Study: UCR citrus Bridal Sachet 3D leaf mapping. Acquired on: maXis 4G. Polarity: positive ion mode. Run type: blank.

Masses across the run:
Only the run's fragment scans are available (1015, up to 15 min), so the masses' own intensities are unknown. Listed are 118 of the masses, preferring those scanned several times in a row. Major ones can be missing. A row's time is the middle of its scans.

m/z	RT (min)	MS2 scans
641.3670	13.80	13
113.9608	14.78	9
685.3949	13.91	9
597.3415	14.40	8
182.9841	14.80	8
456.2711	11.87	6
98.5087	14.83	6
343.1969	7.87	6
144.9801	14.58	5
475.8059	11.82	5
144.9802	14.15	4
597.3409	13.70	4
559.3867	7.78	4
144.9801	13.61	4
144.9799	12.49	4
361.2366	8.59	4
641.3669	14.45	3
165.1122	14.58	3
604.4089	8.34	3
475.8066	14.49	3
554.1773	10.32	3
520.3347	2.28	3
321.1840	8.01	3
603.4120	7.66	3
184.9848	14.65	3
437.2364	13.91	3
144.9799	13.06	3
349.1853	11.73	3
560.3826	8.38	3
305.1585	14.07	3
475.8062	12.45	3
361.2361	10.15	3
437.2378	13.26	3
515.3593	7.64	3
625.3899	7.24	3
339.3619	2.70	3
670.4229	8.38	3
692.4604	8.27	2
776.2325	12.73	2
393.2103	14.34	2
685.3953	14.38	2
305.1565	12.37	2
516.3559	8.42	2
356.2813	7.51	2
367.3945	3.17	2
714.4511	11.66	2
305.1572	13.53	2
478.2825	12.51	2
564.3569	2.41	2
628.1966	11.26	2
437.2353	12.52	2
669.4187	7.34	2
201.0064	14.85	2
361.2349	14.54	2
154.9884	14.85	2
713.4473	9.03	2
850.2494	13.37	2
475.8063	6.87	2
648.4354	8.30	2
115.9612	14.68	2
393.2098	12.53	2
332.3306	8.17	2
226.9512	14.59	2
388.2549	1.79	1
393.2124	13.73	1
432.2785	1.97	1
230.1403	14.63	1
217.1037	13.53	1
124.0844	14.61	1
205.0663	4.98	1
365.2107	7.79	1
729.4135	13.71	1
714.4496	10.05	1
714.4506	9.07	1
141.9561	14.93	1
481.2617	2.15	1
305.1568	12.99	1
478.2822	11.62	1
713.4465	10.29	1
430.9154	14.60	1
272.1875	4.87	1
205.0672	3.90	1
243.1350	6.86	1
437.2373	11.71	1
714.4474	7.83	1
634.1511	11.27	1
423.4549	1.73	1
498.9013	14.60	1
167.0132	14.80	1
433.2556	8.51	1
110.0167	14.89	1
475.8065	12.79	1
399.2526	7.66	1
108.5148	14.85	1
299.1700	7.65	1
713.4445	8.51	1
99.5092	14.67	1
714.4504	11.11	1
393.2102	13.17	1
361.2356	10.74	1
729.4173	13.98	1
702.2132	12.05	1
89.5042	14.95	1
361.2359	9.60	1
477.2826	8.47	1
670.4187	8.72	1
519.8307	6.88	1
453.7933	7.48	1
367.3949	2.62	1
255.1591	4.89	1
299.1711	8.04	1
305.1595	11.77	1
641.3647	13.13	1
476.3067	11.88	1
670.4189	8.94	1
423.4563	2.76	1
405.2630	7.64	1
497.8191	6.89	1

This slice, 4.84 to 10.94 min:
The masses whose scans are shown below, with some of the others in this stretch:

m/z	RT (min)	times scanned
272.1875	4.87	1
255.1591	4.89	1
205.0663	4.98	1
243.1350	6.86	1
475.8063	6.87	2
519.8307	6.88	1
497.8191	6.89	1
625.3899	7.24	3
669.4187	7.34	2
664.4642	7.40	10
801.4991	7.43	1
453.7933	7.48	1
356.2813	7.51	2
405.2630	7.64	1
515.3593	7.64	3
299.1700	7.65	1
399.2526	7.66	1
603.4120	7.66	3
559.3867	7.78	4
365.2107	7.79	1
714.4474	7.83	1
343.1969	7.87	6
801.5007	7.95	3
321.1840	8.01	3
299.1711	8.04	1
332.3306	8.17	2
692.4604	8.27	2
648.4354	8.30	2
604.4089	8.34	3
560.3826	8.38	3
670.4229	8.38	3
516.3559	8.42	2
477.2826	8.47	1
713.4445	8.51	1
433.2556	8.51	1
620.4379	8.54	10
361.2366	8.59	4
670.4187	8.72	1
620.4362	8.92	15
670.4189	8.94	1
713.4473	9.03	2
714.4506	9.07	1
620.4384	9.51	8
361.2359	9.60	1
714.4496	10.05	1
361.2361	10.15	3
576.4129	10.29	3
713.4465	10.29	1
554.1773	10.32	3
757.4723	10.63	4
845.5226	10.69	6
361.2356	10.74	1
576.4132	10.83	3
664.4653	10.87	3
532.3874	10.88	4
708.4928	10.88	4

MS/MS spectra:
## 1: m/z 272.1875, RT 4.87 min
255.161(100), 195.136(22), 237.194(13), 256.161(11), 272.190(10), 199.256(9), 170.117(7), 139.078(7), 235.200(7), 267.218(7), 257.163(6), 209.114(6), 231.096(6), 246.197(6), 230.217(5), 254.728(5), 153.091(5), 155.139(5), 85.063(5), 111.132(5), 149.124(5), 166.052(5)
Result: Tentative composition C14H26NO4+. This scan alone may not settle the call.

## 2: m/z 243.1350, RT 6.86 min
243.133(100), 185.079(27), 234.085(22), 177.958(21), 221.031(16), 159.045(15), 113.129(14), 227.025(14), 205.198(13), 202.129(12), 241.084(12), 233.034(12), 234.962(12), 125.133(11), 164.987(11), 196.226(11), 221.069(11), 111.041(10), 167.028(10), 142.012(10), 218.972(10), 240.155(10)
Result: Small ions: 142.012 C5H4NO4+, 125.133 C9H17+.

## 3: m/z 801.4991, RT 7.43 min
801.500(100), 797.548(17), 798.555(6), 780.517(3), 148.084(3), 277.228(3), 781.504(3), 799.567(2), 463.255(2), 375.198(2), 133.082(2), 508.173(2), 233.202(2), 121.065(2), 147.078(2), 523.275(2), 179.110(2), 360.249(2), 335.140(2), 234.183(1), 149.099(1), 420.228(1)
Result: The ion is C40H74NaO14+. This ion alone may not settle the call.

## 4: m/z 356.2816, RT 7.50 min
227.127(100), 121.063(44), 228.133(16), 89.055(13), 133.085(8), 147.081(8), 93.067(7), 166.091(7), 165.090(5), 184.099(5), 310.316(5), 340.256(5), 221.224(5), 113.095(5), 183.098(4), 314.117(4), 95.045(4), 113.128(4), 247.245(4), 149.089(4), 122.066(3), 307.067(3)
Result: Ion C20H38NO4+, likely [M+NH4]+ of C20H34O4; structure open. Likely class: Benzene and substituted derivatives.
Candidates for C20H34O4 [M+NH4]+, with the chance of each:
CC(C)(C)CC(C)(C)c1ccc(OCCOCCOCCO)cc1: 0.55
other: 0.45
Peak formulas, by exact mass:
227.127 C12H19O4+
221.224 C16H29+
147.081 C10H11O+
113.095 C7H13O+

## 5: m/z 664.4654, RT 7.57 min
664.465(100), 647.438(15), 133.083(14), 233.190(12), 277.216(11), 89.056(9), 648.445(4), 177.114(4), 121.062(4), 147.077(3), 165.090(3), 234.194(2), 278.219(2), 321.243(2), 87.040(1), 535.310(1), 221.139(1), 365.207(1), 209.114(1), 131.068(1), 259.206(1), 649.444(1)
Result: The ion is C34H66NO11+. Likely class: Benzene and substituted derivatives.
Peak formulas, by exact mass:
664.465 precursor
647.438 C34H63O11+ (loss of NH3)
535.310 C26H47O11+
365.207 C24H29O3+
259.206 C18H27O+
221.139 C10H21O5+
209.114 C12H17O3+
131.068 C6H11O3+

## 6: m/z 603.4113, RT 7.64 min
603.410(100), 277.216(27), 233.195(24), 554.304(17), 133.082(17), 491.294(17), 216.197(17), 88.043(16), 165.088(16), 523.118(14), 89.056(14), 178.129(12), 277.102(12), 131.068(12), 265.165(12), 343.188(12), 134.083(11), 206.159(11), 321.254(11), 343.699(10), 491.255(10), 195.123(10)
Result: The ion is C32H59O10+. This scan alone may not settle the call. Much of the strong signal is not assigned to this ion.

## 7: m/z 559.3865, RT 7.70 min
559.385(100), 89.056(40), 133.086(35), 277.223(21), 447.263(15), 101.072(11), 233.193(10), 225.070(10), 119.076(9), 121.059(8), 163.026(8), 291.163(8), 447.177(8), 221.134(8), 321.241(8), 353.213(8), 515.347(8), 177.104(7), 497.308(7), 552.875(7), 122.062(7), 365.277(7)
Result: Tentative composition C30H55O9+. This scan alone may not settle the call.

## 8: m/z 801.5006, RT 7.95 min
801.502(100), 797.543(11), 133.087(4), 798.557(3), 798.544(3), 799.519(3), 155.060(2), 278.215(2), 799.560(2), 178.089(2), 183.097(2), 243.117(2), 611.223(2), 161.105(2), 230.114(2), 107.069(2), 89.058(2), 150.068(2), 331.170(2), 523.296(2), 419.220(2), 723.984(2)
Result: Tentative composition C40H74NaO14+. This ion alone may not settle the call.

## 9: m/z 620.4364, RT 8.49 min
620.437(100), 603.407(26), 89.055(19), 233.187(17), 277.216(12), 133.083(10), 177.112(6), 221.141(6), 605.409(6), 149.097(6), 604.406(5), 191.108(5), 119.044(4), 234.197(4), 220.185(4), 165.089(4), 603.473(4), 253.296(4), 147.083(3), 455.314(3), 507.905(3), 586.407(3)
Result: The ion is C32H62NO10+. Likely class: Phenol ethers.
Peak formulas, by exact mass:
620.437 precursor
604.406 C31H58NO10+ (loss of CH4)
603.407 C32H59O10+ (loss of NH3)
191.108 C12H15O2+
149.097 C10H13O+

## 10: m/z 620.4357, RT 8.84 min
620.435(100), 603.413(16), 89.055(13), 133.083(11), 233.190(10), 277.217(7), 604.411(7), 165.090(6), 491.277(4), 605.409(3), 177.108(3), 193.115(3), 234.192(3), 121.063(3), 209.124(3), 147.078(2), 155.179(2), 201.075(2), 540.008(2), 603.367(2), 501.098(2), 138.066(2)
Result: The ion is C32H62NO10+. Likely class: Phenol ethers.
Peak formulas, by exact mass:
620.435 precursor
603.413 C32H59O10+ (loss of NH3)
201.075 C9H13O5+
155.179 C11H23+

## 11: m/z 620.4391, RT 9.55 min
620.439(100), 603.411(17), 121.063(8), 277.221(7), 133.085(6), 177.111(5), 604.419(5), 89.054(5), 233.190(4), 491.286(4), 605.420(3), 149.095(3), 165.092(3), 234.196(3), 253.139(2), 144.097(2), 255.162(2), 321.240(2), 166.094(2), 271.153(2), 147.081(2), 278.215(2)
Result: The ion is C32H62NO10+. Likely class: Benzene and substituted derivatives.
Peak formulas, by exact mass:
620.439 precursor
603.411 C32H59O10+ (loss of NH3)
491.286 C24H43O10+
321.240 C20H33O3+
271.153 C14H23O5+
149.095 C10H13O+
147.081 C10H11O+

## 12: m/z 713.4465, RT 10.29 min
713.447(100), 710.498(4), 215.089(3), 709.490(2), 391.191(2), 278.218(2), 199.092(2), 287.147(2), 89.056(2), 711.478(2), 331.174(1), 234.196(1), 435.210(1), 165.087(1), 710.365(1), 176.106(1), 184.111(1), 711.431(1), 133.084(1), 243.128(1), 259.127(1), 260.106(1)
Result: Tentative composition C36H66NaO12+. This ion alone may not settle the call.

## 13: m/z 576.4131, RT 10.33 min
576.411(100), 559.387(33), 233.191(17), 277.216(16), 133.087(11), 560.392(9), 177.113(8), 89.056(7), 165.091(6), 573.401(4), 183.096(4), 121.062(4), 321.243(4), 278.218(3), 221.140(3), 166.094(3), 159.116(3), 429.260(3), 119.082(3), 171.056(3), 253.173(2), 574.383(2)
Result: The ion is C30H58NO9+.
Peak formulas, by exact mass:
576.411 precursor
559.387 C30H55O9+ (loss of NH3)
159.116 C12H15+

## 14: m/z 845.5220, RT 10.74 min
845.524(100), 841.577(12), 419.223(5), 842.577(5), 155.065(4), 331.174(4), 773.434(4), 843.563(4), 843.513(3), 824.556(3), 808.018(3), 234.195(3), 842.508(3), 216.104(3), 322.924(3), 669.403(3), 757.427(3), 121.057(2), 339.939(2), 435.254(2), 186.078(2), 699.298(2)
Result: The ion is C42H78NaO15+. This ion alone may not settle the call.

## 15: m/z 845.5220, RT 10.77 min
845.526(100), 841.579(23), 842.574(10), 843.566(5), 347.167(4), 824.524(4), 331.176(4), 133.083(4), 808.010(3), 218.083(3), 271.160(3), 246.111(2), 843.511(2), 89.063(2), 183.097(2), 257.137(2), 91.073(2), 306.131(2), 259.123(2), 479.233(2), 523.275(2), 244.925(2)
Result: The ion is C42H78NaO15+. This ion alone may not settle the call.

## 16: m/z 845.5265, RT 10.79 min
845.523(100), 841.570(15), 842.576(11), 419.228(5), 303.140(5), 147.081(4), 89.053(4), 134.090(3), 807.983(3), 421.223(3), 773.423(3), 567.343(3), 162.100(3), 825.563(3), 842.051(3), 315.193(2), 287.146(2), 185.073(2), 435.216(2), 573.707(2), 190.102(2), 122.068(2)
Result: Tentative composition C42H78NaO15+. This ion alone may not settle the call.

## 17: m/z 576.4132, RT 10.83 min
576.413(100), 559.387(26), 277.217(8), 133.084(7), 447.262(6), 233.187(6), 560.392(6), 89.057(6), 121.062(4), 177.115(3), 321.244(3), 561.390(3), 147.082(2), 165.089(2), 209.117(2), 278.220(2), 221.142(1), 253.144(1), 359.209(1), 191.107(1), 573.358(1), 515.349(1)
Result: [M+NH4]+ of C30H54O9; best candidate, uncertain: Anapoe-X-114, CC(C)(C)CC(C)(C)c1ccc(OCCOCCOCCOCCOCCOCCOCCOCCO)cc1. Likely class: Benzene and substituted derivatives.
Candidates for C30H54O9 [M+NH4]+, with the chance of each:
Anapoe-X-114, CC(C)(C)CC(C)(C)c1ccc(OCCOCCOCCOCCOCCOCCOCCOCCO)cc1: 0.70
CCCCCCCCc1ccc(OCCOCCOCCOCCOCCOCCOCCOCCO)cc1: 0.05
other: 0.25
Peak formulas, by exact mass:
576.413 precursor
559.387 C30H55O9+ (loss of NH3)
253.144 C14H21O4+
209.117 C12H17O3+
191.107 C12H15O2+

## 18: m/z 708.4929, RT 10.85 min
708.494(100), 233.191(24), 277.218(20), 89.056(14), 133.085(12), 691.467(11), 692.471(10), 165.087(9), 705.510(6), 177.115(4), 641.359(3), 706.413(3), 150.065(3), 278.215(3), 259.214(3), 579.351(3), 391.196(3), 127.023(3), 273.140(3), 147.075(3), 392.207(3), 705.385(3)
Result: The ion is C36H70NO12+. This scan alone may not settle the call.

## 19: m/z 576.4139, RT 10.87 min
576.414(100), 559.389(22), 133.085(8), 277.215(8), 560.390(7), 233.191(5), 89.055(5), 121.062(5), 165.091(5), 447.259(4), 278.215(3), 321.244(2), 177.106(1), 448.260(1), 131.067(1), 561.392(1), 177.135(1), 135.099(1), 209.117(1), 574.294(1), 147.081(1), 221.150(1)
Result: The ion is C30H58NO9+. This scan alone may not settle the call.

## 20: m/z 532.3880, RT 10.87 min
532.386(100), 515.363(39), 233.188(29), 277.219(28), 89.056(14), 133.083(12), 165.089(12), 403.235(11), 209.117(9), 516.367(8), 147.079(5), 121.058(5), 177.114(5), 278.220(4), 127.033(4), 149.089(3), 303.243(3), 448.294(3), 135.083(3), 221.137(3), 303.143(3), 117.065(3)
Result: Tentative composition C28H54NO8+. This ion alone may not settle the call.

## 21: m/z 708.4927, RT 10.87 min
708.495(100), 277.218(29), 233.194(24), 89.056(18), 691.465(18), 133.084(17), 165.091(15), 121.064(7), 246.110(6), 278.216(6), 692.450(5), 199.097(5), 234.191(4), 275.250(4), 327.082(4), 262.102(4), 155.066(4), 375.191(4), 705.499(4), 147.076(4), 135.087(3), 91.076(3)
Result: Neutral losses: NH3 to 691.465. Small ions: 91.076 C4H11O2+.

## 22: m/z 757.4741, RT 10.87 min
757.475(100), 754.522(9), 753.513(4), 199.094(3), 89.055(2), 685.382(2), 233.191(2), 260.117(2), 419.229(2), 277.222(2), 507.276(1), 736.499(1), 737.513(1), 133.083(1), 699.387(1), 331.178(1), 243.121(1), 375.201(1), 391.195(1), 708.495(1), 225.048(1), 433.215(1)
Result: Tentative composition C38H70NaO13+. This ion alone may not settle the call.

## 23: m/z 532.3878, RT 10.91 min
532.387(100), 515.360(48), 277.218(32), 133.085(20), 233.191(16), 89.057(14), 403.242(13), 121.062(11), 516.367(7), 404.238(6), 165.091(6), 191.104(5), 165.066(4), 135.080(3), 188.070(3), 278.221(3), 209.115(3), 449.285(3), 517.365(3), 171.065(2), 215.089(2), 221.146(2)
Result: Likely CC(C)(C)CC(C)(C)c1ccc(OCCOCCOCCOCCOCCOCCOCCO)cc1 (C28H50O8, [M+NH4]+). Likely class: Benzene and substituted derivatives.
Candidates for C28H50O8 [M+NH4]+, with the chance of each:
CC(C)(C)CC(C)(C)c1ccc(OCCOCCOCCOCCOCCOCCOCCO)cc1: 0.72
CCCCCC(C)(C)c1ccc(OCCOCCOCCOCCOCCOCCOCCO)cc1: 0.04
other: 0.24
Peak formulas, by exact mass:
532.387 precursor
515.360 C28H51O8+ (loss of NH3)
215.089 C10H15O5+
209.115 C12H17O3+
191.104 C12H15O2+
188.070 C11H10NO2+
171.065 C8H11O4+
135.080 C9H11O+

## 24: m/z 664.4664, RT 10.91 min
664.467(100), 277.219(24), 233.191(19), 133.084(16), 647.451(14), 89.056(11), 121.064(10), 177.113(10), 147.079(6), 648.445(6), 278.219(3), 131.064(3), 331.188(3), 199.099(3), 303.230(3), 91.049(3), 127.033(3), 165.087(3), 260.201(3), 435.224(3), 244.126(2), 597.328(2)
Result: Tentative composition C34H66NO11+. This ion alone may not settle the call.

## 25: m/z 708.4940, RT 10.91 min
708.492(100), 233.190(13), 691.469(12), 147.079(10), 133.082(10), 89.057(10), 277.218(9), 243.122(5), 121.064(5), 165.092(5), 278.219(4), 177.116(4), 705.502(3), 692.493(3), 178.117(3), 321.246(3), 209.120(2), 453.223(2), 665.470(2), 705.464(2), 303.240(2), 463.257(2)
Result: The ion is C36H70NO12+. This scan alone may not settle the call.

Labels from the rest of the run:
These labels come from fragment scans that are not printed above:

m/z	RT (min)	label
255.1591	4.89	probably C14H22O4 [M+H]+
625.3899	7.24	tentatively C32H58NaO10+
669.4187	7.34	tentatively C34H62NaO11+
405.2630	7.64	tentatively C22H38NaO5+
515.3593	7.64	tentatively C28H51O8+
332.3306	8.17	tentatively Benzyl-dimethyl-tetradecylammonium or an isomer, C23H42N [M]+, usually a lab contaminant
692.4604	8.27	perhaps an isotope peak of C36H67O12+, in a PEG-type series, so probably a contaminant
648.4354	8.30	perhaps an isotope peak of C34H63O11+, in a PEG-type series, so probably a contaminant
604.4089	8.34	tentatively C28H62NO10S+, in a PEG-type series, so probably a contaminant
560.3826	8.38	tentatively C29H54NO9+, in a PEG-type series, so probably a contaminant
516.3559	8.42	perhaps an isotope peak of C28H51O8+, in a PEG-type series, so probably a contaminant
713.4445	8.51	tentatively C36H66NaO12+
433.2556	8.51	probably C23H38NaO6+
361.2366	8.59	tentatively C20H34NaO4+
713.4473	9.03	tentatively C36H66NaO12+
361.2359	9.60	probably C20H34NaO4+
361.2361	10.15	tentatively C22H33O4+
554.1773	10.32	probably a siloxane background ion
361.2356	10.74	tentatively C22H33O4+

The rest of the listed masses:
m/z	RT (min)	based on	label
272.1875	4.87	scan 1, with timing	probably [M+NH4]+ of the molecule that gives 255.1591 (C14H22O4)
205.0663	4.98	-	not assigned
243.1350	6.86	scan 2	not assigned
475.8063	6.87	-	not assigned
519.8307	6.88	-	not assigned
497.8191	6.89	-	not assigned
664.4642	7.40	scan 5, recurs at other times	C34H66NO11+ (perhaps background, or a peak's tail)
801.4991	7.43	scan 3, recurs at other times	probably C40H74NaO14+ (perhaps background, or a peak's tail)
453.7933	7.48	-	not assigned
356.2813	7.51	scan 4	probably C20H34O4 [M+NH4]+
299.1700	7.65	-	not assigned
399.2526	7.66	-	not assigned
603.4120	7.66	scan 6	probably C32H59O10+ (the spectrum may be mixed)
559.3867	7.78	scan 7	tentatively C30H55O9+
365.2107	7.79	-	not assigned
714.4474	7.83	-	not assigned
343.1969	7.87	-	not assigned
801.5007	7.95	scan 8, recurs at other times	tentatively C40H74NaO14+ (perhaps background, or a peak's tail)
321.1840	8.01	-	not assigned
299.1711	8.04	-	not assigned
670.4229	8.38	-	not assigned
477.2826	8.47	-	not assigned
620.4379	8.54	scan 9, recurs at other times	C32H62NO10+ (perhaps background, or a peak's tail)
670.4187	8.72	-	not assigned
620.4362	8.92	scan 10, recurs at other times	C32H62NO10+ (perhaps background, or a peak's tail)
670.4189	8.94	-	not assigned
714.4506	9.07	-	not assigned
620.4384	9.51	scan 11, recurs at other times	C32H62NO10+ (perhaps background, or a peak's tail)
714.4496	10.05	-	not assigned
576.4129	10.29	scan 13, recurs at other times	C30H58NO9+ (perhaps background, or a peak's tail)
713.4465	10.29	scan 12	tentatively C36H66NaO12+
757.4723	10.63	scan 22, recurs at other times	tentatively C38H70NaO13+ (perhaps background, or a peak's tail)
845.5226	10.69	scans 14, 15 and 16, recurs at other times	probably C42H78NaO15+ (perhaps background, or a peak's tail)
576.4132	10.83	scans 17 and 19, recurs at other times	tentatively Anapoe-X-114, C30H54O9 [M+NH4]+, usually a lab contaminant (perhaps background, or a peak's tail)
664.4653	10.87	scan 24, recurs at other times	tentatively C34H66NO11+ (perhaps background, or a peak's tail)
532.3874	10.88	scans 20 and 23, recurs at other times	likely CC(C)(C)CC(C)(C)c1ccc(OCCOCCOCCOCCOCCOCCOCCO)cc1, C28H50O8 [M+NH4]+, usually a lab contaminant (perhaps background, or a peak's tail)
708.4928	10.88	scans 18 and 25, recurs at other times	probably C36H70NO12+ (perhaps background, or a peak's tail)

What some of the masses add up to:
- At 4.89 min, 2 masses probably come from one molecule, C14H22O4: 255.1591 [M+H]+ and 272.1875 [M+NH4]+.